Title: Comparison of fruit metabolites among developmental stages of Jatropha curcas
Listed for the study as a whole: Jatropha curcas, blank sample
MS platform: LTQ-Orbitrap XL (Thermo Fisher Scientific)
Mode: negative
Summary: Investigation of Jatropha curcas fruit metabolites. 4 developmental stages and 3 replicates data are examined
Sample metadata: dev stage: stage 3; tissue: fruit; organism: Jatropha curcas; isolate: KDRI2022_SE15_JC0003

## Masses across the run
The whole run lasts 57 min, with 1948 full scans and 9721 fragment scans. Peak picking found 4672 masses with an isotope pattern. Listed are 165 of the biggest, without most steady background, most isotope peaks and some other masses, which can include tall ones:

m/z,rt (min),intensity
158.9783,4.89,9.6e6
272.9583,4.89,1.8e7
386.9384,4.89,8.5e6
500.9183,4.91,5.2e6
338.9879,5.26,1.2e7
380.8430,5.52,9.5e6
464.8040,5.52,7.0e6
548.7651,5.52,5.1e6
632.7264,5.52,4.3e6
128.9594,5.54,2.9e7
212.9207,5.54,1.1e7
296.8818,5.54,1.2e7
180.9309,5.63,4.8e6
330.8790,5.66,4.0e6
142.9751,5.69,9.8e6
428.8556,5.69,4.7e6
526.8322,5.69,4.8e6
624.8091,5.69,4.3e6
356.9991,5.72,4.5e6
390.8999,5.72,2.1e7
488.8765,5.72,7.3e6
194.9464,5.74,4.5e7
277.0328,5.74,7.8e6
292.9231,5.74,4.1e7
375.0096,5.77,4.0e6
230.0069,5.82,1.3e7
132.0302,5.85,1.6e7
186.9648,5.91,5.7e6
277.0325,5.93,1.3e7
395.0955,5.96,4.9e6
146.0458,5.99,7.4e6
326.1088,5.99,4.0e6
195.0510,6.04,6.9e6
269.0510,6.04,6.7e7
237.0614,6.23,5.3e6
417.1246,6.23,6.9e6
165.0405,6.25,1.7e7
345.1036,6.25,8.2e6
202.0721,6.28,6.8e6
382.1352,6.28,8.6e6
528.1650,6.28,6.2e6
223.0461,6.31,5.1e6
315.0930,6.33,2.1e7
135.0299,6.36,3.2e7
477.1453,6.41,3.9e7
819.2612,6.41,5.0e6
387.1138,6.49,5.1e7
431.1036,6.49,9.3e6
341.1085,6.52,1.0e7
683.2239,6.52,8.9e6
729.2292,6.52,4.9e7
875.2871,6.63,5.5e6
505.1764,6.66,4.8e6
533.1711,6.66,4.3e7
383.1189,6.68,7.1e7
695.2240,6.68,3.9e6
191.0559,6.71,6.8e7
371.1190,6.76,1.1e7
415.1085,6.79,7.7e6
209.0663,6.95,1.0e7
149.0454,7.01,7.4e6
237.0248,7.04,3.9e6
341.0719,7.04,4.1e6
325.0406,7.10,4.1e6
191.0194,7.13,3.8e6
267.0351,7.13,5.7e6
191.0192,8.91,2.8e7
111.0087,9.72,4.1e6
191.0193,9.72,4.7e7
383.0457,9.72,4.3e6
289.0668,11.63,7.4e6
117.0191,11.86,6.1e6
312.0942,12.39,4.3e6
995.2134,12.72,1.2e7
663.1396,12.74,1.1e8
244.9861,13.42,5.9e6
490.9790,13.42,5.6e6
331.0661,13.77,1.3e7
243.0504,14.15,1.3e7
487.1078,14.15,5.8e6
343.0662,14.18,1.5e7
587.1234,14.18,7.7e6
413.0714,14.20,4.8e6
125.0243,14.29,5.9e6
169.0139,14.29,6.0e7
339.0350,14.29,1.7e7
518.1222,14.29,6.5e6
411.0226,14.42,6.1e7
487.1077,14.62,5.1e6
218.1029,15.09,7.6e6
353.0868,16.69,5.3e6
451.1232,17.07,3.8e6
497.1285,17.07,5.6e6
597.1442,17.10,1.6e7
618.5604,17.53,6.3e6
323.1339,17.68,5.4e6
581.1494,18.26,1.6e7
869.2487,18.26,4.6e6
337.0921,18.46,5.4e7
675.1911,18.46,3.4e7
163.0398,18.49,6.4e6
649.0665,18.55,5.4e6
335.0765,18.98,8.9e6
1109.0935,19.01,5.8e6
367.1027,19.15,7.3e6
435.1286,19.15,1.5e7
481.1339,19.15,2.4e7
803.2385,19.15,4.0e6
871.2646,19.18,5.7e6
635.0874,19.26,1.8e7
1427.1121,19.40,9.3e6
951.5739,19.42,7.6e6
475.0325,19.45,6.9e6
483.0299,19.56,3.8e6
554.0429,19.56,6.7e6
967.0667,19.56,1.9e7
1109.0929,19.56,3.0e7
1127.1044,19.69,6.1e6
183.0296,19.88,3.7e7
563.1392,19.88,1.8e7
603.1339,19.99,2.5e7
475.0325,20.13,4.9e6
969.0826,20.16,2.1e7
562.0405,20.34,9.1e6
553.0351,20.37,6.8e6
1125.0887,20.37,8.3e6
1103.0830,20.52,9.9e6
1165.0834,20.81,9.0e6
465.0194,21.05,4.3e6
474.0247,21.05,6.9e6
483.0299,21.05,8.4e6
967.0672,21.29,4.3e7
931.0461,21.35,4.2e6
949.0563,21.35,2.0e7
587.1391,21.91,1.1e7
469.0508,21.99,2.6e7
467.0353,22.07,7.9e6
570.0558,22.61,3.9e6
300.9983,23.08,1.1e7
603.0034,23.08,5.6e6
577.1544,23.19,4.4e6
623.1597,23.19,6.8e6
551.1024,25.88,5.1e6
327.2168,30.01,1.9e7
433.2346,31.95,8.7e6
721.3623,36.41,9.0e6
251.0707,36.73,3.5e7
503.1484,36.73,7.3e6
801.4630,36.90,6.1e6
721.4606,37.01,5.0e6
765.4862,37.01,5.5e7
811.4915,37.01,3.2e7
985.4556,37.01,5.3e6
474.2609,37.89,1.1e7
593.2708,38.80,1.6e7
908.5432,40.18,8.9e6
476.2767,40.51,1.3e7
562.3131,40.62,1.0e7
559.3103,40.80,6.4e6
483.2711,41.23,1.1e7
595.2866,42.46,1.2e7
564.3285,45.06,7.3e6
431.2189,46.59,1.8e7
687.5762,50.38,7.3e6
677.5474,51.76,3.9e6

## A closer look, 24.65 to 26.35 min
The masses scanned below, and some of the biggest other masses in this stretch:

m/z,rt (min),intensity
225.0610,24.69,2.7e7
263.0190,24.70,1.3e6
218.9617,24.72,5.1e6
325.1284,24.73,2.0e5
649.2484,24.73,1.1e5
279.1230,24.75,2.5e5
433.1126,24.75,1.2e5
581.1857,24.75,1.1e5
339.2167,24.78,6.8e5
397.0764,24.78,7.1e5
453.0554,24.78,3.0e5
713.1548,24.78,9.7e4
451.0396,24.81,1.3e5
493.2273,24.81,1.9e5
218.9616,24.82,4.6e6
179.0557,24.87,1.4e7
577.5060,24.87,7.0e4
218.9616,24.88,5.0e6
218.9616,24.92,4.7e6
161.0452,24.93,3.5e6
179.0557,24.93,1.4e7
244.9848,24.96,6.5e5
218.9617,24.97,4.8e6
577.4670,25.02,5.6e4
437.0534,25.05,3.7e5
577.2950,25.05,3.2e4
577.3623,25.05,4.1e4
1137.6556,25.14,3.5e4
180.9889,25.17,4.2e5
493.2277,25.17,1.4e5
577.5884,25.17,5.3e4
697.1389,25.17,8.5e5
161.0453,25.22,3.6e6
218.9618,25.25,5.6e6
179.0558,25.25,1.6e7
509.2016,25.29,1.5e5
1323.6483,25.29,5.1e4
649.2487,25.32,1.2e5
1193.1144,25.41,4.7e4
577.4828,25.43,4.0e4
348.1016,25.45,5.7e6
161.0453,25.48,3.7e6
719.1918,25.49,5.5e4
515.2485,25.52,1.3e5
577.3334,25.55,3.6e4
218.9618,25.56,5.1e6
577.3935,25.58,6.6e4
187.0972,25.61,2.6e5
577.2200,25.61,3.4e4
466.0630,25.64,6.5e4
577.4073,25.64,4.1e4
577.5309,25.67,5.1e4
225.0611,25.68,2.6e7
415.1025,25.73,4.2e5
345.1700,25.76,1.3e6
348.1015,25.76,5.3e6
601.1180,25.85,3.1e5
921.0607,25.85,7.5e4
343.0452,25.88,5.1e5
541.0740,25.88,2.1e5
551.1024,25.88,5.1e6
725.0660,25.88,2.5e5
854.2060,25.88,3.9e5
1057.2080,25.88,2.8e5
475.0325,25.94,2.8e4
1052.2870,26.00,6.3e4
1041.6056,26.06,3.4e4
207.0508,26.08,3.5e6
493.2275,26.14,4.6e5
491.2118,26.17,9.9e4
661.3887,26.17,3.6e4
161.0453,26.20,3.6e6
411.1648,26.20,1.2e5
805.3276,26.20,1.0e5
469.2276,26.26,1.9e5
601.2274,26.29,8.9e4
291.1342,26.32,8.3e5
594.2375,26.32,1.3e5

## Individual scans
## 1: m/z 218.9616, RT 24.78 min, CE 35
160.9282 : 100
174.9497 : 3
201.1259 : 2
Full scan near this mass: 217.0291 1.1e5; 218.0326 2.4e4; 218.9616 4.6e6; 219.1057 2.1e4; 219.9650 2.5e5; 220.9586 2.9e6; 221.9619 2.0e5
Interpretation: The ion is C8H5Cl2O3-. This scan alone may not settle the call. Some main peaks are unassigned, so the spectrum may be mixed.

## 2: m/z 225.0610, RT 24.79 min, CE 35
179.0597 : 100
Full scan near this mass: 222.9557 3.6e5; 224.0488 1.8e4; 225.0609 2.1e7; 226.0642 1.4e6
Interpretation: Tentative composition C7H13O8-. This scan alone may not settle the call. Some main peaks are unassigned, so the spectrum may be mixed.

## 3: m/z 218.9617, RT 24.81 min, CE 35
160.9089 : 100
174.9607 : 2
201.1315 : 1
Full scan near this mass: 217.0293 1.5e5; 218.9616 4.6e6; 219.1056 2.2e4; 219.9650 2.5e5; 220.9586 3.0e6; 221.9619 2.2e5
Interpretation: The ion is C8H5Cl2O3-. This scan alone may not settle the call. Some main peaks are unassigned, so the spectrum may be mixed.

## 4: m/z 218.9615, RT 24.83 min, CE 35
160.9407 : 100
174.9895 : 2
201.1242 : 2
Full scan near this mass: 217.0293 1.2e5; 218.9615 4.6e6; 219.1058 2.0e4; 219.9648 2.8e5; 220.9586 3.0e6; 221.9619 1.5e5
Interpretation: Tentative composition C8H5Cl2O3-. This scan alone may not settle the call. Some main peaks are unassigned, so the spectrum may be mixed.

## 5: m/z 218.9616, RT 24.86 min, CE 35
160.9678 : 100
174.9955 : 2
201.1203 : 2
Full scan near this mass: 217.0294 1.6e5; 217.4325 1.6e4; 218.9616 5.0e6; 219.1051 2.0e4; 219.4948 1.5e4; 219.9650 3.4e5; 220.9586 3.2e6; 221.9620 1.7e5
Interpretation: The ion is C8H5Cl2O3-. This scan alone may not settle the call. Some main peaks are unassigned, so the spectrum may be mixed.

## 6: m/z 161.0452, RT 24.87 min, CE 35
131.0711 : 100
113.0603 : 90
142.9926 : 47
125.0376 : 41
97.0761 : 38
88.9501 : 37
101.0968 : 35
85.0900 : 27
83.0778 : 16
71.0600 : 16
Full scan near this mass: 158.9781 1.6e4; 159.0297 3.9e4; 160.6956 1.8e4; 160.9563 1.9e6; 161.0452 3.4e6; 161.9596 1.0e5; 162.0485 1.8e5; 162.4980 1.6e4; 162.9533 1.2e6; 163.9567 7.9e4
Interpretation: Tentative composition C6H9O5-. This ion alone may not settle the call. Some main peaks are unassigned, so the spectrum may be mixed.

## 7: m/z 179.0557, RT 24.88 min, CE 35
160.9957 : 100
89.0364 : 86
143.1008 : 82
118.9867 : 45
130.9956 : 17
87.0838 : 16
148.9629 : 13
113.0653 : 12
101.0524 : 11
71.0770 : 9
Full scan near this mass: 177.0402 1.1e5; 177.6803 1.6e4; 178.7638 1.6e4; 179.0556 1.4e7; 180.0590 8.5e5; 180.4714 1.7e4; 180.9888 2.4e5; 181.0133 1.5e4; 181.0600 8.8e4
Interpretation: Tentative composition C6H11O6-. This scan alone may not settle the call. Some main peaks are unassigned, so the spectrum may be mixed.

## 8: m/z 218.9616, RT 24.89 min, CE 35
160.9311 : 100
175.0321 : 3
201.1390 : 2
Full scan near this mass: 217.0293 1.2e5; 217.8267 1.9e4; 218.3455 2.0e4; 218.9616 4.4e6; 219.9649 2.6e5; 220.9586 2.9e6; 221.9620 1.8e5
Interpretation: Tentative composition C8H5Cl2O3-. This scan alone may not settle the call. Some main peaks are unassigned, so the spectrum may be mixed.

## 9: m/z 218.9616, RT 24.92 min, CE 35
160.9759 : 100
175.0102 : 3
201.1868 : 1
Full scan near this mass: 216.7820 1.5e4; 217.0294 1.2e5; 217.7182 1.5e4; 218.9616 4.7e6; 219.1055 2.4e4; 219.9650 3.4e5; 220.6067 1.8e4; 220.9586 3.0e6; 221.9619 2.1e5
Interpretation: Tentative composition C8H5Cl2O3-. This scan alone may not settle the call. Some main peaks are unassigned, so the spectrum may be mixed.

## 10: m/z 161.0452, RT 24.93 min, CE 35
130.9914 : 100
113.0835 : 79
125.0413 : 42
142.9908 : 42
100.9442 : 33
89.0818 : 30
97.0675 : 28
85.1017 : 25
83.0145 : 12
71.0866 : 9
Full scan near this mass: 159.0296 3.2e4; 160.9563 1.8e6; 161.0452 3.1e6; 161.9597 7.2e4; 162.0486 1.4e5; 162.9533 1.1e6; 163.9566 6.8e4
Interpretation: Tentative composition C6H9O5-. This ion alone may not settle the call. Some main peaks are unassigned, so the spectrum may be mixed.

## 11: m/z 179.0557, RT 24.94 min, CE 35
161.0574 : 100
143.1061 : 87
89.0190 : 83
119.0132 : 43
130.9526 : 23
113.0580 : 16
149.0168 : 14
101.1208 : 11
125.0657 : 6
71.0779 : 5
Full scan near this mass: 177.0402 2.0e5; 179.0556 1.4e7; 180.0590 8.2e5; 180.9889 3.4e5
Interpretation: Tentative composition C6H11O6-. This scan alone may not settle the call. Some main peaks are unassigned, so the spectrum may be mixed.

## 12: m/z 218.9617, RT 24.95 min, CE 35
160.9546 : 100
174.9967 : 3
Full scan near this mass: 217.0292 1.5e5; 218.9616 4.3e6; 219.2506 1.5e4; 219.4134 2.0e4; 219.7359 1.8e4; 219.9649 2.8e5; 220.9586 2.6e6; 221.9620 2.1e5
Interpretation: Tentative composition C8H5Cl2O3-. Some main peaks are unassigned, so the spectrum may be mixed.

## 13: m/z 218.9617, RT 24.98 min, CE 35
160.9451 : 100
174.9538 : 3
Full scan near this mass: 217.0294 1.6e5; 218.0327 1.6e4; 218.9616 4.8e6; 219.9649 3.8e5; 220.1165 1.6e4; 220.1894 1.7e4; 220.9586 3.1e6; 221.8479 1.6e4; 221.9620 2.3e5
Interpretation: Tentative composition C8H5Cl2O3-. Some main peaks are unassigned, so the spectrum may be mixed.

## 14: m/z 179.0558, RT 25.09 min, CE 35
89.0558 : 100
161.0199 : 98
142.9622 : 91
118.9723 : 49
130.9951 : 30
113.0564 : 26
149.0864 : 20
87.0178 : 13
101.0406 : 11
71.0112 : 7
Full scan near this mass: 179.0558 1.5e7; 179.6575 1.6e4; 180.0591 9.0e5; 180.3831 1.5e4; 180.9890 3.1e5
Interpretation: Tentative composition C6H11O6-. This scan alone may not settle the call. Some main peaks are unassigned, so the spectrum may be mixed.

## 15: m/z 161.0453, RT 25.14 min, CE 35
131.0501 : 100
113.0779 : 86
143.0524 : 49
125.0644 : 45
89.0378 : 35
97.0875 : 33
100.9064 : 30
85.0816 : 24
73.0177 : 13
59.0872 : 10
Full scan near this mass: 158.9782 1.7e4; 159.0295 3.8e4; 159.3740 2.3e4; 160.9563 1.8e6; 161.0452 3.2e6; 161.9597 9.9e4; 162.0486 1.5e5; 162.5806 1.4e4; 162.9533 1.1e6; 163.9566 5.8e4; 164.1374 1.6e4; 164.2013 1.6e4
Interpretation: Tentative composition C6H9O5-. This ion alone may not settle the call. Some main peaks are unassigned, so the spectrum may be mixed.

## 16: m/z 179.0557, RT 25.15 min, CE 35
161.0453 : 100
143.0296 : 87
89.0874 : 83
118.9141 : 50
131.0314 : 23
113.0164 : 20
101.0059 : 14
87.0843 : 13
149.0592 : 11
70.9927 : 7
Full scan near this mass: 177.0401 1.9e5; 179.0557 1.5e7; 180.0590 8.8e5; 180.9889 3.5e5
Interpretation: Tentative composition C6H11O6-. Some main peaks are unassigned, so the spectrum may be mixed.

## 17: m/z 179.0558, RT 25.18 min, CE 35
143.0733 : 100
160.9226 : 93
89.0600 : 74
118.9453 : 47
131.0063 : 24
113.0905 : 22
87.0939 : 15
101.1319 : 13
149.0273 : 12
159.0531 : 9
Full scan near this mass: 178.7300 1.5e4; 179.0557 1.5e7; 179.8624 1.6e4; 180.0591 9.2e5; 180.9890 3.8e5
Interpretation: Tentative composition C6H11O6-. This scan alone may not settle the call. Some main peaks are unassigned, so the spectrum may be mixed.

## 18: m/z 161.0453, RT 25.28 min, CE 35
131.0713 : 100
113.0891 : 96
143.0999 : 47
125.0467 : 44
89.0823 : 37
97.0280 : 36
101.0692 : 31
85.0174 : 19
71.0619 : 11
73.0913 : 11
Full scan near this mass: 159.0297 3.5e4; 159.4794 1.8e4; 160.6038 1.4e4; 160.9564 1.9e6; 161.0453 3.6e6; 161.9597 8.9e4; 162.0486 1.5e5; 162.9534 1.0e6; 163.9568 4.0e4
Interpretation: Tentative composition C6H9O5-. This scan alone may not settle the call. Some main peaks are unassigned, so the spectrum may be mixed.

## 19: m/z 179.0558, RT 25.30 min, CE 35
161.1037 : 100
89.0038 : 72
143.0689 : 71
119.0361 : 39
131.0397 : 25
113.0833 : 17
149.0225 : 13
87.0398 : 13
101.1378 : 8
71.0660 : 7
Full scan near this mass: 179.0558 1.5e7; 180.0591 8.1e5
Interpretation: Tentative composition C6H11O6-. This scan alone may not settle the call. Some main peaks are unassigned, so the spectrum may be mixed.

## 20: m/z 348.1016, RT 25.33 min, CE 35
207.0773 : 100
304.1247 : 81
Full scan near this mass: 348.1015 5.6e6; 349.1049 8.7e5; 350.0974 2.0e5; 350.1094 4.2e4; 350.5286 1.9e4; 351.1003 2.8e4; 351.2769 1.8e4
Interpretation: Tentatively Ampicillin, CC1(C)SC2C(NC(=O)C(N)c3ccccc3)C(=O)N2C1C(=O)O or a related isomer (C16H19N3O4S, [M-H]-). This scan alone may not settle the call. Estimated probability 0.56.
Peak assignments: m/z 207.0773 C10H11N2O3- (loss of C6H7NOS)

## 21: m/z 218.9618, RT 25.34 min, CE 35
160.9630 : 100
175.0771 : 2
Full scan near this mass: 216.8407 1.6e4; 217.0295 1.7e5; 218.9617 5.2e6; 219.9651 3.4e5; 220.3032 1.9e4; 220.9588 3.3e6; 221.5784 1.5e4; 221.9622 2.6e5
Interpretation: Tentatively 2,4-Dichlorophenoxyacetic acid, O=C(O)COc1ccc(Cl)cc1Cl (C8H6Cl2O3, [M-H]-). Some main peaks are unassigned, so the spectrum may be mixed.

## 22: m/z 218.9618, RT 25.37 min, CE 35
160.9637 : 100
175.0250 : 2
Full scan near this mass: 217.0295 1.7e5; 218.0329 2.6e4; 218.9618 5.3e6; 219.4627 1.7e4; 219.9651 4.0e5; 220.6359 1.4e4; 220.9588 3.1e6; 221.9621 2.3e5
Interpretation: Tentative composition C8H5Cl2O3-. Some main peaks are unassigned, so the spectrum may be mixed.

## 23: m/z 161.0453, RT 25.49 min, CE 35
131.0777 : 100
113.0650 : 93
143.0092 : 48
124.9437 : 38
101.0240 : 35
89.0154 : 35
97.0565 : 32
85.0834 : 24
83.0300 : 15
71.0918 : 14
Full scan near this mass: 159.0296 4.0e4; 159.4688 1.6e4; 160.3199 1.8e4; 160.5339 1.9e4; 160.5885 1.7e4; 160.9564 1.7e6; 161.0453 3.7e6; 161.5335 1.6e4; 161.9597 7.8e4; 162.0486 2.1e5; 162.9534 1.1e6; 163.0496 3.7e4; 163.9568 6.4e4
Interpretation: Tentative composition C6H9O5-. Some main peaks are unassigned, so the spectrum may be mixed.

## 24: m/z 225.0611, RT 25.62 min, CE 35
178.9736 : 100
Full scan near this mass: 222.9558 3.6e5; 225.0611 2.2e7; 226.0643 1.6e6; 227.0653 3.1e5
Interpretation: Tentative composition C7H13O8-. This scan alone may not settle the call. Some main peaks are unassigned, so the spectrum may be mixed.

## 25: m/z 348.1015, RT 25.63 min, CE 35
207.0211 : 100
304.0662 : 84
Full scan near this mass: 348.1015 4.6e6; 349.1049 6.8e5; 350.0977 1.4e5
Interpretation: Tentative composition C16H18N3O4S-. This scan alone may not settle the call. Some main peaks are unassigned, so the spectrum may be mixed.

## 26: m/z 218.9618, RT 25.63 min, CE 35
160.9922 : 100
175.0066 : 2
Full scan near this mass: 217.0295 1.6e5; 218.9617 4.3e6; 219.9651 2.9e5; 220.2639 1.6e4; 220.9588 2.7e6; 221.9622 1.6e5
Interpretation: Tentative composition C8H5Cl2O3-. This scan alone may not settle the call. Some main peaks are unassigned, so the spectrum may be mixed.

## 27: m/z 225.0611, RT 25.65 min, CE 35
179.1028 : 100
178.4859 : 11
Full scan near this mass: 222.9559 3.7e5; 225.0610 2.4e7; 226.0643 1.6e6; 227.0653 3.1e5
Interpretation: Tentative composition C7H13O8-. This scan alone may not settle the call. Some main peaks are unassigned, so the spectrum may be mixed.

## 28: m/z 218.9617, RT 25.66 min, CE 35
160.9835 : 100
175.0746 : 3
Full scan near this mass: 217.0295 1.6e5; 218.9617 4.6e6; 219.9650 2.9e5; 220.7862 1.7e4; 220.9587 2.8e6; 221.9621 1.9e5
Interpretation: Tentative composition C8H5Cl2O3-. This scan alone may not settle the call. Some main peaks are unassigned, so the spectrum may be mixed.

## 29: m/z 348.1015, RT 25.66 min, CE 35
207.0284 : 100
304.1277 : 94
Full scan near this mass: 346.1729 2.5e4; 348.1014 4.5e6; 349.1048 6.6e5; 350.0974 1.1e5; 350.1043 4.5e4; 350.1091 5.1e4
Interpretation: Tentatively Ampicillin, CC1(C)SC2C(NC(=O)C(N)c3ccccc3)C(=O)N2C1C(=O)O or a related isomer (C16H19N3O4S, [M-H]-). This scan alone may not settle the call. Estimated probability 0.68.
Peak assignments: m/z 304.1277 C15H18N3O4- (loss of CS)

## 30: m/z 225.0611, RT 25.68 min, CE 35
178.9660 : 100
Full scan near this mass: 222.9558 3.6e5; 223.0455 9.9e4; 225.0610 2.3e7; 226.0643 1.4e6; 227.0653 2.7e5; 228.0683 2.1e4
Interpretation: Tentative composition C7H13O8-. This scan alone may not settle the call. Some main peaks are unassigned, so the spectrum may be mixed.

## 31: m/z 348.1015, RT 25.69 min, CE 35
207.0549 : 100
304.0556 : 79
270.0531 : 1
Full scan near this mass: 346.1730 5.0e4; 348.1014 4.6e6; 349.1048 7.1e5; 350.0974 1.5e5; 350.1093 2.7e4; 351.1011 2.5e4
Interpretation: Tentatively Ampicillin, CC1(C)SC2C(NC(=O)C(N)c3ccccc3)C(=O)N2C1C(=O)O or a related isomer (C16H19N3O4S, [M-H]-). This scan alone may not settle the call. Estimated probability 0.68.
Peak assignments: m/z 207.0549 C13H7N2O-

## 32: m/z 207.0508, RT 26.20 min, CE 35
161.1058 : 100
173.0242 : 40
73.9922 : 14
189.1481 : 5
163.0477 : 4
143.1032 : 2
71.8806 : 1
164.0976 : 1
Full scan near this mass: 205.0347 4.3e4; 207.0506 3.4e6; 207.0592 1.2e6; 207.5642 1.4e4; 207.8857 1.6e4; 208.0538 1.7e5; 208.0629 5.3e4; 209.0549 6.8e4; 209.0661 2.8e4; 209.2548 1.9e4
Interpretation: Tentative composition C7H11O7-. This ion alone may not settle the call. Some main peaks are unassigned, so the spectrum may be mixed.

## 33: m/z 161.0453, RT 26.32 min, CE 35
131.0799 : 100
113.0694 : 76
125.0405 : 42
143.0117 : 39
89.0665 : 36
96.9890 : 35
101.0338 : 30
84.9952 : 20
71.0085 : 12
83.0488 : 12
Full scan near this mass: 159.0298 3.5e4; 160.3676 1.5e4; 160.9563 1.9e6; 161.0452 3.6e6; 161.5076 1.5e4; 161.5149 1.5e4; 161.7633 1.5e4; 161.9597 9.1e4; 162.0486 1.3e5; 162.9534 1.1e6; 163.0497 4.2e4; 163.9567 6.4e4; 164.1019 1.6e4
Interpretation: Tentative composition C6H9O5-. This scan alone may not settle the call. Some main peaks are unassigned, so the spectrum may be mixed.

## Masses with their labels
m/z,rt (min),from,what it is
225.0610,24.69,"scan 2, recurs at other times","tentatively C7H13O8- (the spectrum may be mixed) (perhaps background, or a peak's tail)"
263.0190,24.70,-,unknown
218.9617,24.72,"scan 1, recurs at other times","probably C8H5Cl2O3- (the spectrum may be mixed) (perhaps background, or a peak's tail)"
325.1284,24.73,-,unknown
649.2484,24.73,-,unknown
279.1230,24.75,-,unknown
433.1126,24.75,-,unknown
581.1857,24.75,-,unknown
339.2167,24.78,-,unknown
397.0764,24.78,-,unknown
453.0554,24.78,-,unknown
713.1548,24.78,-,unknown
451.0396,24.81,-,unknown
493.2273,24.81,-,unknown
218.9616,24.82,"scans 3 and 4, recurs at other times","probably C8H5Cl2O3- (the spectrum may be mixed) (perhaps background, or a peak's tail)"
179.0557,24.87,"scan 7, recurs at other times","tentatively C6H11O6- (the spectrum may be mixed) (perhaps background, or a peak's tail)"
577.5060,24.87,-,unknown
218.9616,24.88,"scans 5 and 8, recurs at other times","probably C8H5Cl2O3- (the spectrum may be mixed) (perhaps background, or a peak's tail)"
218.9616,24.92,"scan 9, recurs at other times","tentatively C8H5Cl2O3- (the spectrum may be mixed) (perhaps background, or a peak's tail)"
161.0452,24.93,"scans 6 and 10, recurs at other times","tentatively C6H9O5- (the spectrum may be mixed) (perhaps background, or a peak's tail)"
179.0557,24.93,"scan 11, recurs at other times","tentatively C6H11O6- (the spectrum may be mixed) (perhaps background, or a peak's tail)"
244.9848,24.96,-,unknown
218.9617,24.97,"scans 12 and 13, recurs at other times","tentatively C8H5Cl2O3- (the spectrum may be mixed) (perhaps background, or a peak's tail)"
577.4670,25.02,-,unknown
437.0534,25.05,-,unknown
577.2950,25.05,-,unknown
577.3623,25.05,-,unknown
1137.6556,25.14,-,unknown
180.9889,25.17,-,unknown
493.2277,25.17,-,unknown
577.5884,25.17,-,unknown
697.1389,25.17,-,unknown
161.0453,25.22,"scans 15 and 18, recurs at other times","tentatively C6H9O5- (the spectrum may be mixed) (perhaps background, or a peak's tail)"
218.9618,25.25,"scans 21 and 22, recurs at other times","tentatively 2,4-Dichlorophenoxyacetic acid, C8H6Cl2O3 [M-H]- (the spectrum may be mixed) (perhaps background, or a peak's tail)"
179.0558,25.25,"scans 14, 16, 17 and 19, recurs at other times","tentatively C6H11O6- (the spectrum may be mixed) (perhaps background, or a peak's tail)"
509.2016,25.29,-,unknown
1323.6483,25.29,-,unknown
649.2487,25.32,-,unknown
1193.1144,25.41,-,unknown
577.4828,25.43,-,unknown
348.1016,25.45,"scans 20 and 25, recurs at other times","tentatively Ampicillin or an isomer, C16H19N3O4S [M-H]- (perhaps background, or a peak's tail)"
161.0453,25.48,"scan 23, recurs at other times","tentatively C6H9O5- (the spectrum may be mixed) (perhaps background, or a peak's tail)"
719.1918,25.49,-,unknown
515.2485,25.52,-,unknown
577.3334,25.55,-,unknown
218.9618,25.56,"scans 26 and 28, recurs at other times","tentatively C8H5Cl2O3- (the spectrum may be mixed) (perhaps background, or a peak's tail)"
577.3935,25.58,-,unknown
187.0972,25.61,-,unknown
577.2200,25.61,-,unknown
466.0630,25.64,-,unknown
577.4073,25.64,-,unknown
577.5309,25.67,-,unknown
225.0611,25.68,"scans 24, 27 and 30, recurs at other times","tentatively C7H13O8- (the spectrum may be mixed) (perhaps background, or a peak's tail)"
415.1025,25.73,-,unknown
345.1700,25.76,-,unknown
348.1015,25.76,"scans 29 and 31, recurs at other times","tentatively Ampicillin or an isomer, C16H19N3O4S [M-H]- (perhaps background, or a peak's tail)"
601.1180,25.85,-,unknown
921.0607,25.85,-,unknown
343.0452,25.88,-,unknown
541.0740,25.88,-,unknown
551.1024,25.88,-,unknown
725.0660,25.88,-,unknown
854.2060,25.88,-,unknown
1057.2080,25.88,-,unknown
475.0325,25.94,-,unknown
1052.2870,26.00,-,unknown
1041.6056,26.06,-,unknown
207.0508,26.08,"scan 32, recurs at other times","tentatively C7H11O7- (the spectrum may be mixed) (perhaps background, or a peak's tail)"
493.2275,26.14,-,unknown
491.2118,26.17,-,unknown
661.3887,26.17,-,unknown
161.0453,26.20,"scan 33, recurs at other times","tentatively C6H9O5- (the spectrum may be mixed) (perhaps background, or a peak's tail)"
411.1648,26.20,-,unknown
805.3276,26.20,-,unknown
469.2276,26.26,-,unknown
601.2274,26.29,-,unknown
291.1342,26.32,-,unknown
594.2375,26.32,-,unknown